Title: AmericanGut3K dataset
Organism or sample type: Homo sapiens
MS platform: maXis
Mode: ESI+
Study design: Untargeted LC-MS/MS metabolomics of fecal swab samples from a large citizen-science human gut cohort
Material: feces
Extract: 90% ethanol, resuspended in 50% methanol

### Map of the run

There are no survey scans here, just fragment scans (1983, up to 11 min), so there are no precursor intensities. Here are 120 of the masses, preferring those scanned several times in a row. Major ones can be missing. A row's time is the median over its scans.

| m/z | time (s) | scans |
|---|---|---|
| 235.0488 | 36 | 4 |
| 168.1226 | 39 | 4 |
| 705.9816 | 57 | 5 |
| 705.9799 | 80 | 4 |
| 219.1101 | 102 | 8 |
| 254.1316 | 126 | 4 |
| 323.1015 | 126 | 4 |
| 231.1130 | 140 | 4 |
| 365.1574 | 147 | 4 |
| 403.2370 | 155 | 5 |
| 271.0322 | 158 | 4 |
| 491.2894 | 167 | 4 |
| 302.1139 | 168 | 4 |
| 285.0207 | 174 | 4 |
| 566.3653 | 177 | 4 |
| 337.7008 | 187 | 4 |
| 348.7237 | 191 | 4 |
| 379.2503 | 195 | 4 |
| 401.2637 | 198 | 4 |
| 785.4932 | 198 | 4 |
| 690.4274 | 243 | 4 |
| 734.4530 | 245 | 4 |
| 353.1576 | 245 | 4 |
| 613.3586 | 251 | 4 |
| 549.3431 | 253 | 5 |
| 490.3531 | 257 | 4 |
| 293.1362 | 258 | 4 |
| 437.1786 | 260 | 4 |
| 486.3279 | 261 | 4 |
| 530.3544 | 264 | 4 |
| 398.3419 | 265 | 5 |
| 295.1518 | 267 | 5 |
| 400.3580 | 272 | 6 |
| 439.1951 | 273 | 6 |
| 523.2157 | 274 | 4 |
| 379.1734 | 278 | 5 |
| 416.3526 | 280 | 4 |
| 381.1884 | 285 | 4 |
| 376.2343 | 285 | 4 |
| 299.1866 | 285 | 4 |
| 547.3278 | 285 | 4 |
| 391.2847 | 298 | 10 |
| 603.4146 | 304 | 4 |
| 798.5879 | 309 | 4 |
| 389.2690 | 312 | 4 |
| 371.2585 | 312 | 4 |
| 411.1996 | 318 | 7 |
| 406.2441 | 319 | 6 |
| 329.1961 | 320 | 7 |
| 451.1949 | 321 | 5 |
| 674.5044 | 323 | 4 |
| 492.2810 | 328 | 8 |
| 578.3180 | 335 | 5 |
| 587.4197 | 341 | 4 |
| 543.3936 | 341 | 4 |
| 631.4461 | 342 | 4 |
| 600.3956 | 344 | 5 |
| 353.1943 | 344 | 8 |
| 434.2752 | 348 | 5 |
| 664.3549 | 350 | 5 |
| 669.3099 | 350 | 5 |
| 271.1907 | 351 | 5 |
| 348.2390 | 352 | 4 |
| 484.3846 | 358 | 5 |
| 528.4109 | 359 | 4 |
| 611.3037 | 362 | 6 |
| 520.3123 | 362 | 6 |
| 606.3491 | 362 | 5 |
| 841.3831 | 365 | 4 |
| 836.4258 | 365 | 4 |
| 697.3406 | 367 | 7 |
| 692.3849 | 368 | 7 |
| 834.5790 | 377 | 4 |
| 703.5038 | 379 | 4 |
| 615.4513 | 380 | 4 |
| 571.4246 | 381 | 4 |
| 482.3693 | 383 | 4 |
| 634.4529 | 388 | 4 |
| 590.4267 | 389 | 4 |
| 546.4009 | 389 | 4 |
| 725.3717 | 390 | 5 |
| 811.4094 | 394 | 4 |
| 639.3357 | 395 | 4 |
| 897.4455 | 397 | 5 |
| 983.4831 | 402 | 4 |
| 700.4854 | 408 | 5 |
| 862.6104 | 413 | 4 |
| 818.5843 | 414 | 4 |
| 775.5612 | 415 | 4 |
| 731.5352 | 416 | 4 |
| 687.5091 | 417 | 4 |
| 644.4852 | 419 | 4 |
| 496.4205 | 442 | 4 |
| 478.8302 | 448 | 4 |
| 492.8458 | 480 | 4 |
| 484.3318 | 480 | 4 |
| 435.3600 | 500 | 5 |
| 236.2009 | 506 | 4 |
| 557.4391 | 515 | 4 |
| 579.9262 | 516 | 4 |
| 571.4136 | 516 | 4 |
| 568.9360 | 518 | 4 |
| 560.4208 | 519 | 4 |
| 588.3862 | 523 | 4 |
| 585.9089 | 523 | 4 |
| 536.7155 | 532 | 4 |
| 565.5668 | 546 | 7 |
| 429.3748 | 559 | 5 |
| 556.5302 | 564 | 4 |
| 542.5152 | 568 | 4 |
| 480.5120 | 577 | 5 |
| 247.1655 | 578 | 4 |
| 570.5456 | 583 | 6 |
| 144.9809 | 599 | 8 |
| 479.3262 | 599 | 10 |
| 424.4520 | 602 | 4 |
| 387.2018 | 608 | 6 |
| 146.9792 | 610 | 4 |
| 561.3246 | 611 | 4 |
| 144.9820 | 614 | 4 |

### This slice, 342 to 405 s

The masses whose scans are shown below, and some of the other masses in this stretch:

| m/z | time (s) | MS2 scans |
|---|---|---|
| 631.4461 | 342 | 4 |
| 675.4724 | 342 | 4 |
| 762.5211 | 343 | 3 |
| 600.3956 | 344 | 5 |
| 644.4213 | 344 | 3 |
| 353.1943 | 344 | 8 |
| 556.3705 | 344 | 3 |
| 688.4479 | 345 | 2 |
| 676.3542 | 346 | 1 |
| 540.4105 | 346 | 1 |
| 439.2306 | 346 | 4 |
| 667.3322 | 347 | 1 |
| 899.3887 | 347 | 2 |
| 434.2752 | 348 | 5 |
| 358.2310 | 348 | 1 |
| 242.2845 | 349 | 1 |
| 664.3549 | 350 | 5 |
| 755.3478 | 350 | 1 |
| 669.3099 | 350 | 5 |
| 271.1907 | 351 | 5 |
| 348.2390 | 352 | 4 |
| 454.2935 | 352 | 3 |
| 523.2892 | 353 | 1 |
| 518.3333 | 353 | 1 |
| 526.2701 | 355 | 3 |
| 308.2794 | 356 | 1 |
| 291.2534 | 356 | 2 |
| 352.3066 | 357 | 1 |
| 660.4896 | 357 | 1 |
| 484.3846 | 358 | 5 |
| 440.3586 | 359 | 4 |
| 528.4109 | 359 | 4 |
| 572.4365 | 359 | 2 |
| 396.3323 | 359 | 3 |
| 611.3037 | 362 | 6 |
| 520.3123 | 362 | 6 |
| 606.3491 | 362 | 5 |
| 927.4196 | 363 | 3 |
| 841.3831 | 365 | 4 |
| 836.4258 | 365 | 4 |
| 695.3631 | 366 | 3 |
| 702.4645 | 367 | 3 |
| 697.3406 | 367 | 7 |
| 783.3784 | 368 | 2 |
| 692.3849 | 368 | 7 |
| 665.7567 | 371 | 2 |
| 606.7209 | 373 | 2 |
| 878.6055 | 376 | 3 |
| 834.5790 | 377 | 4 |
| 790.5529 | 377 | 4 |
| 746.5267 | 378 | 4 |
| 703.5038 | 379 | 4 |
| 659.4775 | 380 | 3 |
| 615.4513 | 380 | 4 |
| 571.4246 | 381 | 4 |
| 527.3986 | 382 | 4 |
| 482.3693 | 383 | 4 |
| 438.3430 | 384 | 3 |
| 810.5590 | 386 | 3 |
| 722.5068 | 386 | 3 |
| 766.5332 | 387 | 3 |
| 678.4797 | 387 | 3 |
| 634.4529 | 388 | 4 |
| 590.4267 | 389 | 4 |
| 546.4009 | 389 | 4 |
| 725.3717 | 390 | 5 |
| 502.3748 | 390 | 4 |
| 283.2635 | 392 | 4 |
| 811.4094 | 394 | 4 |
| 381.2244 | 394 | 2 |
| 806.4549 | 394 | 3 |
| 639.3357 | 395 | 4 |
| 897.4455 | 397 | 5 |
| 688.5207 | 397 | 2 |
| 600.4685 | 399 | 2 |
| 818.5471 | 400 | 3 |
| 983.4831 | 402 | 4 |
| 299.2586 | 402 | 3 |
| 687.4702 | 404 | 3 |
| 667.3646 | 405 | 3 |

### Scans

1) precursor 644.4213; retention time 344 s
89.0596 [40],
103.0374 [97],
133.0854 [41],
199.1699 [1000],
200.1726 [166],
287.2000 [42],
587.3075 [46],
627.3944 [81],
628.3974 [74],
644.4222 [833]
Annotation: Likely CCCCCCCCCC(=O)OCCOCCOCCOCCOCCOCCOCCOCCOCCOCC(=O)O (C30H58O13, [M+NH4]+). Likely class: Carboxylic acids and derivatives.
Structure candidates for C30H58O13 [M+NH4]+, most likely first: CCCCCCCCCC(=O)OCCOCCOCCOCCOCCOCCOCCOCCOCCOCC(=O)O (0.75); other (0.25)
Peaks: 89.0596 = C4H9O2+; 199.1699 = C12H23O2+ from *CCOC(=O)CCCCCCCCC; 287.2000 = C19H27O2+; 627.3944 = C30H59O13+ (NH3 lost); 644.4222 = C30H62NO13+ precursor

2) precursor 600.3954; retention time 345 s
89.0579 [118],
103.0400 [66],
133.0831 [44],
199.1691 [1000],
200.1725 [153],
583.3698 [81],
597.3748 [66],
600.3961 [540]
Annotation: Best ion formula, uncertain: C28H58NO12+. This scan alone may not settle the call.
Peaks: 199.1691 = C12H23O2+; 583.3698 = C28H55O12+ (NH3 lost); 600.3961 = C28H58NO12+ precursor

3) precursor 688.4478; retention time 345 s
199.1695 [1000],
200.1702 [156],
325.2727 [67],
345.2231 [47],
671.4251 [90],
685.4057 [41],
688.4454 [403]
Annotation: Best ion formula, uncertain: C32H66NO14+. Likely class: Carboxylic acids and derivatives.
Peaks: 199.1695 = C12H23O2+; 325.2727 = C20H37O3+; 688.4454 = C32H66NO14+ precursor

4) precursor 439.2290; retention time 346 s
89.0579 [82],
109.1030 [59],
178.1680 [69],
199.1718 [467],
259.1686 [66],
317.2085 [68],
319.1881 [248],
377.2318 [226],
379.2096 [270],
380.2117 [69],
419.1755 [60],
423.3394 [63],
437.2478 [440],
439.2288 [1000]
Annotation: Composition C21H36NaO8+; not identified further. This scan alone may not settle the call.

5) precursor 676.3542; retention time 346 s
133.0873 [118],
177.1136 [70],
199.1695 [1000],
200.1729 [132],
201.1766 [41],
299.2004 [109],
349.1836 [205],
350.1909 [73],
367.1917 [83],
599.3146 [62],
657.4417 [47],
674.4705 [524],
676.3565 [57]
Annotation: Best ion formula, uncertain: C32H54NO14+. Another ion of the same compound would help confirm this.
Peaks: 199.1695 = C12H23O2+; 299.2004 = C20H27O2+; 349.1836 = C16H29O8+; 350.1909 = C26H24N+; 676.3565 = C32H54NO14+ precursor

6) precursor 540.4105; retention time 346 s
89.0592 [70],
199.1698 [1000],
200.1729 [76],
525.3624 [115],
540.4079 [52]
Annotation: Likely CCCCCCCCCC(=O)OCCOCCOCCOCCOCCOCCOCCOC(C)C (C27H54O9, [M+NH4]+). Likely class: Fatty Acyls.
Structure candidates for C27H54O9 [M+NH4]+, most likely first: CCCCCCCCCC(=O)OCCOCCOCCOCCOCCOCCOCCOC(C)C (0.72); other (0.28)
Peaks: 89.0592 = C4H9O2+; 199.1698 = C12H23O2+ from *CCOC(=O)CCCCCCCCC; 540.4079 = C27H58NO9+ precursor

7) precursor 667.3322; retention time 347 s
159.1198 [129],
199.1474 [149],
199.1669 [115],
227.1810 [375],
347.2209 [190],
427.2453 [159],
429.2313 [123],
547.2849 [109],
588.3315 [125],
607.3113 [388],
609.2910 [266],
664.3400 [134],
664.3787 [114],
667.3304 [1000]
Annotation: Best ion formula, uncertain: C32H52NaO13+. This scan alone may not settle the call.

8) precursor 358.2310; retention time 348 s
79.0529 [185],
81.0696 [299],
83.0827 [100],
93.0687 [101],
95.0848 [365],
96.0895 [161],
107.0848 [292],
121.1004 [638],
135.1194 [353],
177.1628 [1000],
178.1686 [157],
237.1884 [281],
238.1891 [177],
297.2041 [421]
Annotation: Low-mass fragments fit 121.1004 C9H13+, 107.0848 C8H11+, 95.0848 C7H11+, 81.0696 C6H9+. No confident formula. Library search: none.

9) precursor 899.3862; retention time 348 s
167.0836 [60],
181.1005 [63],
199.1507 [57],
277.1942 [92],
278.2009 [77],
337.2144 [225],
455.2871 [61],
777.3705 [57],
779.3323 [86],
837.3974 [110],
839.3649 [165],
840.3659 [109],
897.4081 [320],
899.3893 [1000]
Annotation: Best ion formula, uncertain: C41H64NaO20+. This scan alone may not settle the call.

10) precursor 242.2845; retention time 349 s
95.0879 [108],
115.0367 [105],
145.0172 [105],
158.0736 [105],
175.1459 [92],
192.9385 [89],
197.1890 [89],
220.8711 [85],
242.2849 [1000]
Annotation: Best ion formula, uncertain: C16H36N+.

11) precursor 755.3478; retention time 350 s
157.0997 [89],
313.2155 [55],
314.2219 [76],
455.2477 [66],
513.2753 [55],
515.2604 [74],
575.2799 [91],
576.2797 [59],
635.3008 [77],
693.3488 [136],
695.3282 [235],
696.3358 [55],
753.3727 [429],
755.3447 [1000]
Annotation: Best ion formula, uncertain: C35H56NaO16+. Another ion of the same compound would help confirm this.
Peaks: 313.2155 = C21H29O2+; 455.2477 = C20H39O11+; 515.2604 = C27H40NaO8+; 575.2799 = C29H44NaO10+; 576.2797 = C27H44O13+•; 695.3282 = C35H51O14+; 755.3447 = C35H56NaO16+ precursor

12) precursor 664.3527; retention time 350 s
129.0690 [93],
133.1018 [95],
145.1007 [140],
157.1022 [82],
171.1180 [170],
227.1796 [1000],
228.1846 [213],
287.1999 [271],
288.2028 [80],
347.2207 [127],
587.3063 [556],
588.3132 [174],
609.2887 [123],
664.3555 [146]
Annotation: Best ion formula, uncertain: C31H54NO14+. Another ion of the same compound would help confirm this.
Peaks: 129.0690 = C10H9+; 145.1007 = C11H13+; 227.1796 = C17H23+; 287.1999 = C19H27O2+; 347.2207 = C21H31O4+; 587.3063 = C29H47O12+ (C2H7NO2 lost); 588.3132 = C29H48O12+•; 664.3555 = C31H54NO14+ precursor

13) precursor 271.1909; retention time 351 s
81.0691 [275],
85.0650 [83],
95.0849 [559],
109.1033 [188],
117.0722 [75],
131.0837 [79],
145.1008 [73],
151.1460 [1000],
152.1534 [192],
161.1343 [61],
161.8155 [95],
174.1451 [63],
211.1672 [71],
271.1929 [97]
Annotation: Best ion formula, uncertain: C15H27O4+. This scan alone may not settle the call. Much of the strong signal is not assigned to this ion.

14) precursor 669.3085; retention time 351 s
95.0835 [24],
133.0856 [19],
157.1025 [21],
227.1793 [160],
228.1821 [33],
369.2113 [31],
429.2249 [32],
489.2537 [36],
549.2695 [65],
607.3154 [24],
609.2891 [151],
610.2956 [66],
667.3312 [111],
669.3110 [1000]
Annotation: Best ion formula, uncertain: C31H50NaO14+.
Peaks: 227.1793 = C17H23+; 369.2113 = C16H33O9+; 429.2249 = C23H34NaO6+; 489.2537 = C20H41O13+; 549.2695 = C29H41O10+; 669.3110 = C31H50NaO14+ precursor

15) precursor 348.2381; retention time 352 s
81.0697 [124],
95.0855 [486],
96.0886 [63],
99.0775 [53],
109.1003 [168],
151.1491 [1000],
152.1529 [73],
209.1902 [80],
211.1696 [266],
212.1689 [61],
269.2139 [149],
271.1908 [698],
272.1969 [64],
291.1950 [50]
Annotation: Likely formula C17H30O6 ([M+NH4]+, ion C17H34NO6+). Likely class: Carboxylic acids and derivatives.
Structure candidates for C17H30O6 [M+NH4]+, most likely first: (3,7-diacetyloxy-2,8-dimethylnonan-5-yl) acetate, CC(=O)OC(CC(OC(C)=O)C(C)C)CC(OC(C)=O)C(C)C (0.13); CCCCCCCCC(OC(C)=O)C(COC(C)=O)OC(C)=O (in silico) (0.11); other (0.76)
Peaks: 81.0697 = C6H9+; 95.0855 = C7H11+; 109.1003 = C8H13+; 209.1902 = C14H25O+; 211.1696 = C13H23O2+; 271.1908 = C15H27O4+ (C2H7NO2 lost)

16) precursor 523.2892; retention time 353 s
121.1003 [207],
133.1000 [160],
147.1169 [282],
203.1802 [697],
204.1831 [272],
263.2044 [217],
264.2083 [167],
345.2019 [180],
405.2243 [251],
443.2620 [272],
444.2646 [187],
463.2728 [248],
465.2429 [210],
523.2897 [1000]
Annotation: Best ion formula, uncertain: C26H44NaO9+. This scan alone may not settle the call.
Peaks: 121.1003 = C9H13+; 147.1169 = C11H15+; 203.1802 = C15H23+; 264.2083 = C17H28O2+•; 345.2019 = C19H30NaO4+; 465.2429 = C23H38NaO8+ (C3H6O lost); 523.2897 = C26H44NaO9+ precursor

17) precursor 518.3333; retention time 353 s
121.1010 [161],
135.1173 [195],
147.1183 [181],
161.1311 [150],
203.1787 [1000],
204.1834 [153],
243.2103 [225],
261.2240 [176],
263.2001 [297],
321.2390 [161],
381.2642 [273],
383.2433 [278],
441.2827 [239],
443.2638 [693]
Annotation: Best ion formula, uncertain: C26H48NO9+. Another ion of the same compound would help confirm this.
Peaks: 121.1010 = C9H13+; 135.1173 = C10H15+; 161.1311 = C12H17+; 203.1787 = C15H23+; 243.2103 = C18H27+; 263.2001 = C17H27O2+; 381.2642 = C22H37O5+; 383.2433 = C21H35O6+; 441.2827 = C24H41O7+ (C2H7NO2 lost); 443.2638 = C23H39O8+ (C3H9NO lost)

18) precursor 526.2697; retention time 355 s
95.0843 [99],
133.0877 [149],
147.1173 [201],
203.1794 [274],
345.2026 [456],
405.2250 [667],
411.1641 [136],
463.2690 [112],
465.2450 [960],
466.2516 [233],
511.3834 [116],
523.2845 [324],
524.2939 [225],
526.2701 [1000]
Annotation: Low-mass fragments fit 147.1173 C11H15+. No confident formula. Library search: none.

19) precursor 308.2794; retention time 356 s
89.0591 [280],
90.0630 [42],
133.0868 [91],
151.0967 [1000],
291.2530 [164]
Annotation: Tentatively 2-[2-(2-decoxyethoxy)ethoxy]ethanol, CCCCCCCCCCOCCOCCOCCO or a related isomer (C16H34O4, [M+NH4]+). Likely class: Organooxygen compounds.
Peaks: 151.0967 = C6H15O4+; 291.2530 = C16H35O4+ (NH3 lost)

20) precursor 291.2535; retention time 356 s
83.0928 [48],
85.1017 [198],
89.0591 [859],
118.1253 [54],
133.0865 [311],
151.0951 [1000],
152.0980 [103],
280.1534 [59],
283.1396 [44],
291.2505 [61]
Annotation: Comes out with scan 19, and the two masses fit one molecule, C16H34O4, as [M+NH4]+ there and [M+H]+ here. So this ion is probably C16H35O4+.
Structure candidates for C16H34O4 [M+H]+, most likely first: 2-[2-(2-decoxyethoxy)ethoxy]ethanol, CCCCCCCCCCOCCOCCOCCO (0.44); 2-[2-(2-decan-2-yloxyethoxy)ethoxy]ethanol, CCCCCCCCC(C)OCCOCCOCCO (0.13); 2-[2-(2-decan-3-yloxyethoxy)ethoxy]ethanol, CCCCCCCC(CC)OCCOCCOCCO (0.04); other (0.39)
Peaks: 85.1017 = C6H13+; 291.2505 = C16H35O4+ precursor

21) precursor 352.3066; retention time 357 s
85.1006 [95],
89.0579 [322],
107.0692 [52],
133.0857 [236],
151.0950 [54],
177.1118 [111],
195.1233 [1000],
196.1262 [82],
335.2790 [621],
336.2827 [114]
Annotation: Best ion formula, uncertain: C18H42NO5+. This scan alone may not settle the call.
Structure candidates for C18H38O5 [M+NH4]+, most likely first: 2-[2-[2-(2-decoxyethoxy)ethoxy]ethoxy]ethanol, CCCCCCCCCCOCCOCCOCCOCCO (0.23); other (0.77)
Peaks: 85.1006 = C6H13+; 107.0692 = C4H11O3+; 195.1233 = C8H19O5+; 335.2790 = C18H39O5+ (NH3 lost)

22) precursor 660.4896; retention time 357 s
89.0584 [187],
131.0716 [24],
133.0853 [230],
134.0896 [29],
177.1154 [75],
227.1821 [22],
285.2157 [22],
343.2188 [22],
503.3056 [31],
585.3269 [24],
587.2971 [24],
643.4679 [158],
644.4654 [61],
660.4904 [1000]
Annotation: Best ion formula, uncertain: C32H70NO12+.

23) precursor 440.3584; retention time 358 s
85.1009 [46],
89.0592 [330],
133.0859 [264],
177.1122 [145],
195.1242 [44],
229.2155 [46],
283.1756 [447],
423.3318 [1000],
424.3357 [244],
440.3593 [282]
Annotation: Tentatively CCCCCCCCCCOCCOCCOCCOCCOCCOCCO or a related isomer (C22H46O7, [M+NH4]+). Likely class: Organooxygen compounds.
Peaks: 85.1009 = C6H13+; 89.0592 = C4H9O2+; 177.1122 = C8H17O4+; 229.2155 = C14H29O2+; 283.1756 = C12H27O7+; 423.3318 = C22H47O7+ (NH3 lost); 440.3593 = C22H50NO7+ precursor

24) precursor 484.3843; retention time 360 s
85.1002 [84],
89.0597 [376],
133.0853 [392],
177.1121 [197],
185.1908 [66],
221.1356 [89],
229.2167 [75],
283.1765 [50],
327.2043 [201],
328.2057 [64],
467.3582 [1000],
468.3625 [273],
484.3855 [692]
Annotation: Tentatively CCCCCCCCCCOCCOCCOCCOCCOCCOCCOCCO or a related isomer (C24H50O8, [M+NH4]+). Likely class: Organooxygen compounds.
Peaks: 85.1002 = C6H13+; 89.0597 = C4H9O2+; 177.1121 = C8H17O4+; 185.1908 = C12H25O+; 229.2167 = C14H29O2+; 467.3582 = C24H51O8+ (NH3 lost); 484.3855 = C24H54NO8+ precursor

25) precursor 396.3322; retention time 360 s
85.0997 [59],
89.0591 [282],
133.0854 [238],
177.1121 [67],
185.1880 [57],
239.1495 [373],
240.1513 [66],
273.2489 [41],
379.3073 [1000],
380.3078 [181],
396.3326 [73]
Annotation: Composition C20H46NO6+; not identified further. This scan alone may not settle the call.

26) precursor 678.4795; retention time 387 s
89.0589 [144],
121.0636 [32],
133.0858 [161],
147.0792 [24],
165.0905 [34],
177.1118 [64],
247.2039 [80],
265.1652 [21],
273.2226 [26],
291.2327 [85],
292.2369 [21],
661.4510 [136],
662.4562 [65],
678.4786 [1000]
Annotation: Tentatively CCCCCCCCCc1ccc(OCCOCCOCCOCCOCCOCCOCCOCCOCCOCCO)cc1 or a related isomer (C35H64O11, [M+NH4]+).
Structure candidates for C35H64O11 [M+NH4]+, most likely first: CCCCCCCCCc1ccc(OCCOCCOCCOCCOCCOCCOCCOCCOCCOCCO)cc1 (0.27); CCCCCCC(C)(C)c1ccc(OCCOCCOCCOCCOCCOCCOCCOCCOCCOCCO)cc1 (0.16); CC(C)CC(C)CC(C)c1ccc(OCCOCCOCCOCCOCCOCCOCCOCCOCCOCCO)cc1 (0.04); other (0.53)
Peaks: 89.0589 = C4H9O2+; 121.0636 = C8H9O+; 147.0792 = C10H11O+; 165.0905 = C10H13O2+; 177.1118 = C8H17O4+; 247.2039 = C17H27O+; 265.1652 = C12H25O6+; 291.2327 = C19H31O2+; 661.4510 = C35H65O11+ (NH3 lost); 678.4786 = C35H68NO11+ precursor

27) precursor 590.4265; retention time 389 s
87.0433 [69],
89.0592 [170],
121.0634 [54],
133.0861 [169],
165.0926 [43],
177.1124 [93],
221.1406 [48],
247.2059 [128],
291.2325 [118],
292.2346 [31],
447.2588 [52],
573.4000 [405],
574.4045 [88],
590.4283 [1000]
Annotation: Likely formula C31H56O9 ([M+NH4]+, ion C31H60NO9+).
Structure candidates for C31H56O9 [M+NH4]+, most likely first: CCCCCCC(C)(C)c1ccc(OCCOCCOCCOCCOCCOCCOCCOCCO)cc1 (0.19); CCCCCCCCCc1ccc(OCCOCCOCCOCCOCCOCCOCCOCCO)cc1 (0.18); other (0.63)
Peaks: 87.0433 = C4H7O2+; 247.2059 = C17H27O+; 291.2325 = C19H31O2+; 447.2588 = C22H39O9+; 573.4000 = C31H57O9+ (NH3 lost); 590.4283 = C31H60NO9+ precursor

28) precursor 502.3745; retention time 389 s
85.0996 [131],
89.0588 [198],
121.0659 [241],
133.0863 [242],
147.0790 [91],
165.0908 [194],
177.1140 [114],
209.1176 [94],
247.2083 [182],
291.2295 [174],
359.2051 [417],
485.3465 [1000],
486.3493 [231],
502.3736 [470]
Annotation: Best ion formula, uncertain: C27H52NO7+. This scan alone may not settle the call.
Structure candidates for C27H48O7 [M+NH4]+, most likely first: CCCCCCCCCc1ccc(OCCOCCOCCOCCOCCOCCO)cc1 (0.27); CCCCCCCCCc1ccccc1OCCOCCOCCOCCOCCOCCO (0.21); other (0.52)
Peaks: 165.0908 = C10H13O2+; 209.1176 = C12H17O3+; 359.2051 = C18H31O7+; 485.3465 = C27H49O7+ (NH3 lost)

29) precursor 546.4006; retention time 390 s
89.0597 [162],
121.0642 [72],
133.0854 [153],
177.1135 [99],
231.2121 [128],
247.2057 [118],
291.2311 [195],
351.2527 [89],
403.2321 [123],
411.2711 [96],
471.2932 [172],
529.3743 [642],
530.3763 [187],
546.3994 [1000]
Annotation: Likely formula C29H52O8 ([M+NH4]+, ion C29H56NO8+).
Structure candidates for C29H52O8 [M+NH4]+, most likely first: CCCCCCC(C)(C)c1ccc(OCCOCCOCCOCCOCCOCCOCCO)cc1 (0.21); CCCCCCCCCc1ccc(OCCOCCOCCOCCOCCOCCOCCO)cc1 (0.12); other (0.67)
Peaks: 121.0642 = C8H9O+; 247.2057 = C17H27O+; 291.2311 = C19H31O2+; 403.2321 = C20H35O8+; 529.3743 = C29H53O8+ (NH3 lost)

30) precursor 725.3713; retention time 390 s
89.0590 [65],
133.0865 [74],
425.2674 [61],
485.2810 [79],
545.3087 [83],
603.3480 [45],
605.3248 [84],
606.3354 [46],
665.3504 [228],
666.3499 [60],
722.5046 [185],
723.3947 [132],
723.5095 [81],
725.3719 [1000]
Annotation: Best ion formula, uncertain: C35H58NaO14+. This scan alone may not settle the call.
Peaks: 89.0590 = C4H9O2+; 425.2674 = C25H38NaO4+; 545.3087 = C29H46NaO8+; 605.3248 = C31H50NaO10+; 665.3504 = C33H54NaO12+ (C2H4O2 lost); 725.3719 = C35H58NaO14+ precursor

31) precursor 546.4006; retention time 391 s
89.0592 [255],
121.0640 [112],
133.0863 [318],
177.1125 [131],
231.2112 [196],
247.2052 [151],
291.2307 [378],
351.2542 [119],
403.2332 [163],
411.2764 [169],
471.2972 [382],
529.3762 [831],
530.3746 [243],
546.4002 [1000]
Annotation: Best ion formula, uncertain: C29H56NO8+.
Peaks: 121.0640 = C8H9O+; 231.2112 = C17H27+; 247.2052 = C17H27O+; 291.2307 = C19H31O2+; 403.2332 = C20H35O8+; 546.4002 = C29H56NO8+ precursor

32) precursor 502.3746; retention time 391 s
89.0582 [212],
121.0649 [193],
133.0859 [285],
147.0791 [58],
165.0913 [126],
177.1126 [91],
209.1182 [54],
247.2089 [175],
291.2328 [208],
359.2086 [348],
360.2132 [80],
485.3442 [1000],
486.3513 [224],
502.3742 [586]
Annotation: Likely formula C27H48O7 ([M+NH4]+, ion C27H52NO7+). Likely class: Benzene and substituted derivatives.
Structure candidates for C27H48O7 [M+NH4]+, most likely first: CCCCCCC(C)(C)c1ccc(OCCOCCOCCOCCOCCOCCO)cc1 (0.13); CCCCCCCCCc1ccc(OCCOCCOCCOCCOCCOCCO)cc1 (0.12); other (0.75)
Peaks: 121.0649 = C8H9O+; 165.0913 = C10H13O2+; 485.3442 = C27H49O7+ (NH3 lost); 502.3742 = C27H52NO7+ precursor

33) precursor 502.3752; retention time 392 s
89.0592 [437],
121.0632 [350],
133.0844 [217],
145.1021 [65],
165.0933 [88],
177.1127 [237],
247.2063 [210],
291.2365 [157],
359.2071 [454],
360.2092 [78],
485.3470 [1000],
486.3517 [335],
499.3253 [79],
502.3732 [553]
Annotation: Likely formula C27H48O7 ([M+NH4]+, ion C27H52NO7+).
Structure candidates for C27H48O7 [M+NH4]+, most likely first: CCCCCCC(C)(C)c1ccc(OCCOCCOCCOCCOCCOCCO)cc1 (0.50); other (0.50)
Peaks: 247.2063 = C17H27O+; 359.2071 = C18H31O7+; 485.3470 = C27H49O7+ (NH3 lost); 502.3732 = C27H52NO7+ precursor

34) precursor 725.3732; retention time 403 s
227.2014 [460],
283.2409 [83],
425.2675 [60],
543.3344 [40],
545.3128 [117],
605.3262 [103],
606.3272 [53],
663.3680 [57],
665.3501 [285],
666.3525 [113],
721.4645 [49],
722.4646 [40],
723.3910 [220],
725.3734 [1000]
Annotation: Best ion formula, uncertain: C35H58NaO14+. This scan alone may not settle the call.
Peaks: 227.2014 = C14H27O2+; 283.2409 = C21H31+; 425.2675 = C25H38NaO4+; 543.3344 = C25H51O12+; 545.3128 = C24H49O13+; 605.3262 = C31H50NaO10+; 606.3272 = C29H50O13+•; 663.3680 = C34H56NaO11+ (CH2O3 lost); 665.3501 = C33H54NaO12+ (C2H4O2 lost); 725.3734 = C35H58NaO14+ precursor

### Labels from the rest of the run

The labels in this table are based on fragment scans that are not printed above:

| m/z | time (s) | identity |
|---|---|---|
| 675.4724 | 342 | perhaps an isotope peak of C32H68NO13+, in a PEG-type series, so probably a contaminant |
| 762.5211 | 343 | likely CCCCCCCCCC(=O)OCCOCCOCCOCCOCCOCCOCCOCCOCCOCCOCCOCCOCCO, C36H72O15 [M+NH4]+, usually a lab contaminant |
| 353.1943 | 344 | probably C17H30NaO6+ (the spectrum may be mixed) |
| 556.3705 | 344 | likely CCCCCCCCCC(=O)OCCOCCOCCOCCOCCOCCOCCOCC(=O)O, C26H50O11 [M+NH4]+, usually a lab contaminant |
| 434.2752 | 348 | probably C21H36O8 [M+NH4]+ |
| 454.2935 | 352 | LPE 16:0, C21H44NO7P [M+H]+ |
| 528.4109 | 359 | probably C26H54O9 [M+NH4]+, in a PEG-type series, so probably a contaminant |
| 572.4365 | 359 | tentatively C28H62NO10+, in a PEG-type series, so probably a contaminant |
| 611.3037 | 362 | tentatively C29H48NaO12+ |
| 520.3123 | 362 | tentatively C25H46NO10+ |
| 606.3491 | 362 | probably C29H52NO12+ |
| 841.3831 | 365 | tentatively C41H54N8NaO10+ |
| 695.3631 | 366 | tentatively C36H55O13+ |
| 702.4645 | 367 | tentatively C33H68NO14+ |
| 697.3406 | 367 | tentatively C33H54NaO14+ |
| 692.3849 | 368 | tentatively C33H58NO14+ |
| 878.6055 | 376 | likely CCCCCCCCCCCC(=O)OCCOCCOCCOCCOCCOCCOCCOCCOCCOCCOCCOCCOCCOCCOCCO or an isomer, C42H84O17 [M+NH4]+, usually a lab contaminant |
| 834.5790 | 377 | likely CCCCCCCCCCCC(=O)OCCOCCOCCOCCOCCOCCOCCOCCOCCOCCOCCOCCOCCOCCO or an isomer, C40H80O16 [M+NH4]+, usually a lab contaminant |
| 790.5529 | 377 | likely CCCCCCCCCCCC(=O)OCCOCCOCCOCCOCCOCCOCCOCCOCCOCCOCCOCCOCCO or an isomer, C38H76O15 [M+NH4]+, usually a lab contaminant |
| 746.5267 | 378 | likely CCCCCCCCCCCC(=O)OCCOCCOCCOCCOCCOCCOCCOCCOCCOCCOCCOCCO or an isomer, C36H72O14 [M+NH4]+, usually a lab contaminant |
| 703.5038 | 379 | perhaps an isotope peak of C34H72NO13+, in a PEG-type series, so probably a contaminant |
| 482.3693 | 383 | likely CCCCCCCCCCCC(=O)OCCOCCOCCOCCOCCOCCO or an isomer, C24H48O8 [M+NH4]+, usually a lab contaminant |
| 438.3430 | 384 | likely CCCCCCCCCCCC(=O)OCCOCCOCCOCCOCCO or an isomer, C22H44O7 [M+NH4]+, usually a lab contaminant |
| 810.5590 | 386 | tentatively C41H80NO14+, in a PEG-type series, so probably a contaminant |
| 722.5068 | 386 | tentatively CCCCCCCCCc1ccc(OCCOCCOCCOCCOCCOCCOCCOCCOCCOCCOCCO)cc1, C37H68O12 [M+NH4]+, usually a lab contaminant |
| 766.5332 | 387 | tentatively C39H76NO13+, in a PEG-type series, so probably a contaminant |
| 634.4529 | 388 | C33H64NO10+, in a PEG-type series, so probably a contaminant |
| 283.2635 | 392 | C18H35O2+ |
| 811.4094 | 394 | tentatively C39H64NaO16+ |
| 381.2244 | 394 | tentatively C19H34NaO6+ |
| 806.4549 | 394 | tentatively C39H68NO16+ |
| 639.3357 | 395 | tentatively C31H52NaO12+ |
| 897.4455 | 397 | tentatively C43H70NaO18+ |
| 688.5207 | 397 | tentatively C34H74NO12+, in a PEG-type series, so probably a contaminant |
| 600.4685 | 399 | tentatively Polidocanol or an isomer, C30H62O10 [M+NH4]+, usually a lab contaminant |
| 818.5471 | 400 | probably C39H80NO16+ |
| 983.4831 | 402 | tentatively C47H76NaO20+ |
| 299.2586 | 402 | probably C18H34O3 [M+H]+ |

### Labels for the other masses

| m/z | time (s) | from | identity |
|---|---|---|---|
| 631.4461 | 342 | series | likely a PEG-type polymer or detergent, one of a series 44.026 Da apart in neutral mass |
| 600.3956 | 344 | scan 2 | tentatively C28H58NO12+, in a PEG-type series, so probably a contaminant |
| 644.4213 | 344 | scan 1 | likely CCCCCCCCCC(=O)OCCOCCOCCOCCOCCOCCOCCOCCOCCOCC(=O)O, C30H58O13 [M+NH4]+, usually a lab contaminant |
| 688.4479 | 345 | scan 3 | tentatively C32H66NO14+, in a PEG-type series, so probably a contaminant |
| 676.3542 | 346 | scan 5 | tentatively C32H54NO14+ |
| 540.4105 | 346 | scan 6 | likely CCCCCCCCCC(=O)OCCOCCOCCOCCOCCOCCOCCOC(C)C, C27H54O9 [M+NH4]+, usually a lab contaminant |
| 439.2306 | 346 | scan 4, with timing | probably [M+Na]+ of the molecule that gives 434.2752 (C21H36O8) |
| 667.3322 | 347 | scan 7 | tentatively C32H52NaO13+ |
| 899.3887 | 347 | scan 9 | tentatively C41H64NaO20+ |
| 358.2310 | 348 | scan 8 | unlabelled |
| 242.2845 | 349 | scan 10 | tentatively C16H36N+ |
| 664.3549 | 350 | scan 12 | tentatively C31H54NO14+ |
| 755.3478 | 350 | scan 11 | tentatively C35H56NaO16+ |
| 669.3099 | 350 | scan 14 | tentatively C31H50NaO14+ |
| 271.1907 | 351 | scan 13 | tentatively C15H27O4+ (the spectrum may be mixed) |
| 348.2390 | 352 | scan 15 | probably C17H30O6 [M+NH4]+ |
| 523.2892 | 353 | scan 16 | tentatively C26H44NaO9+ |
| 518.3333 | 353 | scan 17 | tentatively C26H48NO9+ |
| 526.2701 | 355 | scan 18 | unlabelled |
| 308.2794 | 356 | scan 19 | tentatively 2-[2-(2-decoxyethoxy)ethoxy]ethanol or an isomer, C16H34O4 [M+NH4]+, usually a lab contaminant |
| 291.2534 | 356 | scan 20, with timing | probably [M+H]+ of the molecule that gives 308.2794 (tentatively 2-[2-(2-decoxyethoxy)ethoxy]ethanol or an isomer), usually a lab contaminant |
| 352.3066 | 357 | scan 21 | tentatively C18H42NO5+, in a PEG-type series, so probably a contaminant |
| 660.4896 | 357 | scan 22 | tentatively C32H70NO12+ |
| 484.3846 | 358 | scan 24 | tentatively CCCCCCCCCCOCCOCCOCCOCCOCCOCCOCCO or an isomer, C24H50O8 [M+NH4]+, usually a lab contaminant |
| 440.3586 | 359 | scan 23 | tentatively CCCCCCCCCCOCCOCCOCCOCCOCCOCCO or an isomer, C22H46O7 [M+NH4]+, usually a lab contaminant |
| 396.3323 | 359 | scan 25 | probably C20H46NO6+, in a PEG-type series, so probably a contaminant |
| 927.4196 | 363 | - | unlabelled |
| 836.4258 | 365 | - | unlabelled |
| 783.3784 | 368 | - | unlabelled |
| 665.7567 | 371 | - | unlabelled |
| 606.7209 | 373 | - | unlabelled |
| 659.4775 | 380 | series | likely a PEG-type polymer or detergent, one of a series 44.026 Da apart in neutral mass |
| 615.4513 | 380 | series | likely a PEG-type polymer or detergent, one of a series 44.026 Da apart in neutral mass |
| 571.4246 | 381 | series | likely a PEG-type polymer or detergent, one of a series 44.026 Da apart in neutral mass |
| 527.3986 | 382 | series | likely a PEG-type polymer or detergent, one of a series 44.026 Da apart in neutral mass |
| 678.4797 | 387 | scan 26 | tentatively CCCCCCCCCc1ccc(OCCOCCOCCOCCOCCOCCOCCOCCOCCOCCO)cc1 or an isomer, C35H64O11 [M+NH4]+, usually a lab contaminant |
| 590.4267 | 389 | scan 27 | probably C31H56O9 [M+NH4]+, in a PEG-type series, so probably a contaminant |
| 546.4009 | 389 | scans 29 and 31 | probably C29H52O8 [M+NH4]+, in a PEG-type series, so probably a contaminant |
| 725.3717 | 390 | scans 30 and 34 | tentatively C35H58NaO14+ |
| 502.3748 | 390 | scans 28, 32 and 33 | probably C27H48O7 [M+NH4]+, in a PEG-type series, so probably a contaminant |
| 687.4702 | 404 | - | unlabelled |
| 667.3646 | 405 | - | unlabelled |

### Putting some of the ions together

- At 348 s, 2 masses probably come from one molecule, C21H36O8: 434.2752 [M+NH4]+ and 439.2306 [M+Na]+.
- At 356 s, 2 masses probably come from one molecule, tentatively 2-[2-(2-decoxyethoxy)ethoxy]ethanol or an isomer (C16H34O4), usually a lab contaminant: 308.2794 [M+NH4]+ and 291.2534 [M+H]+.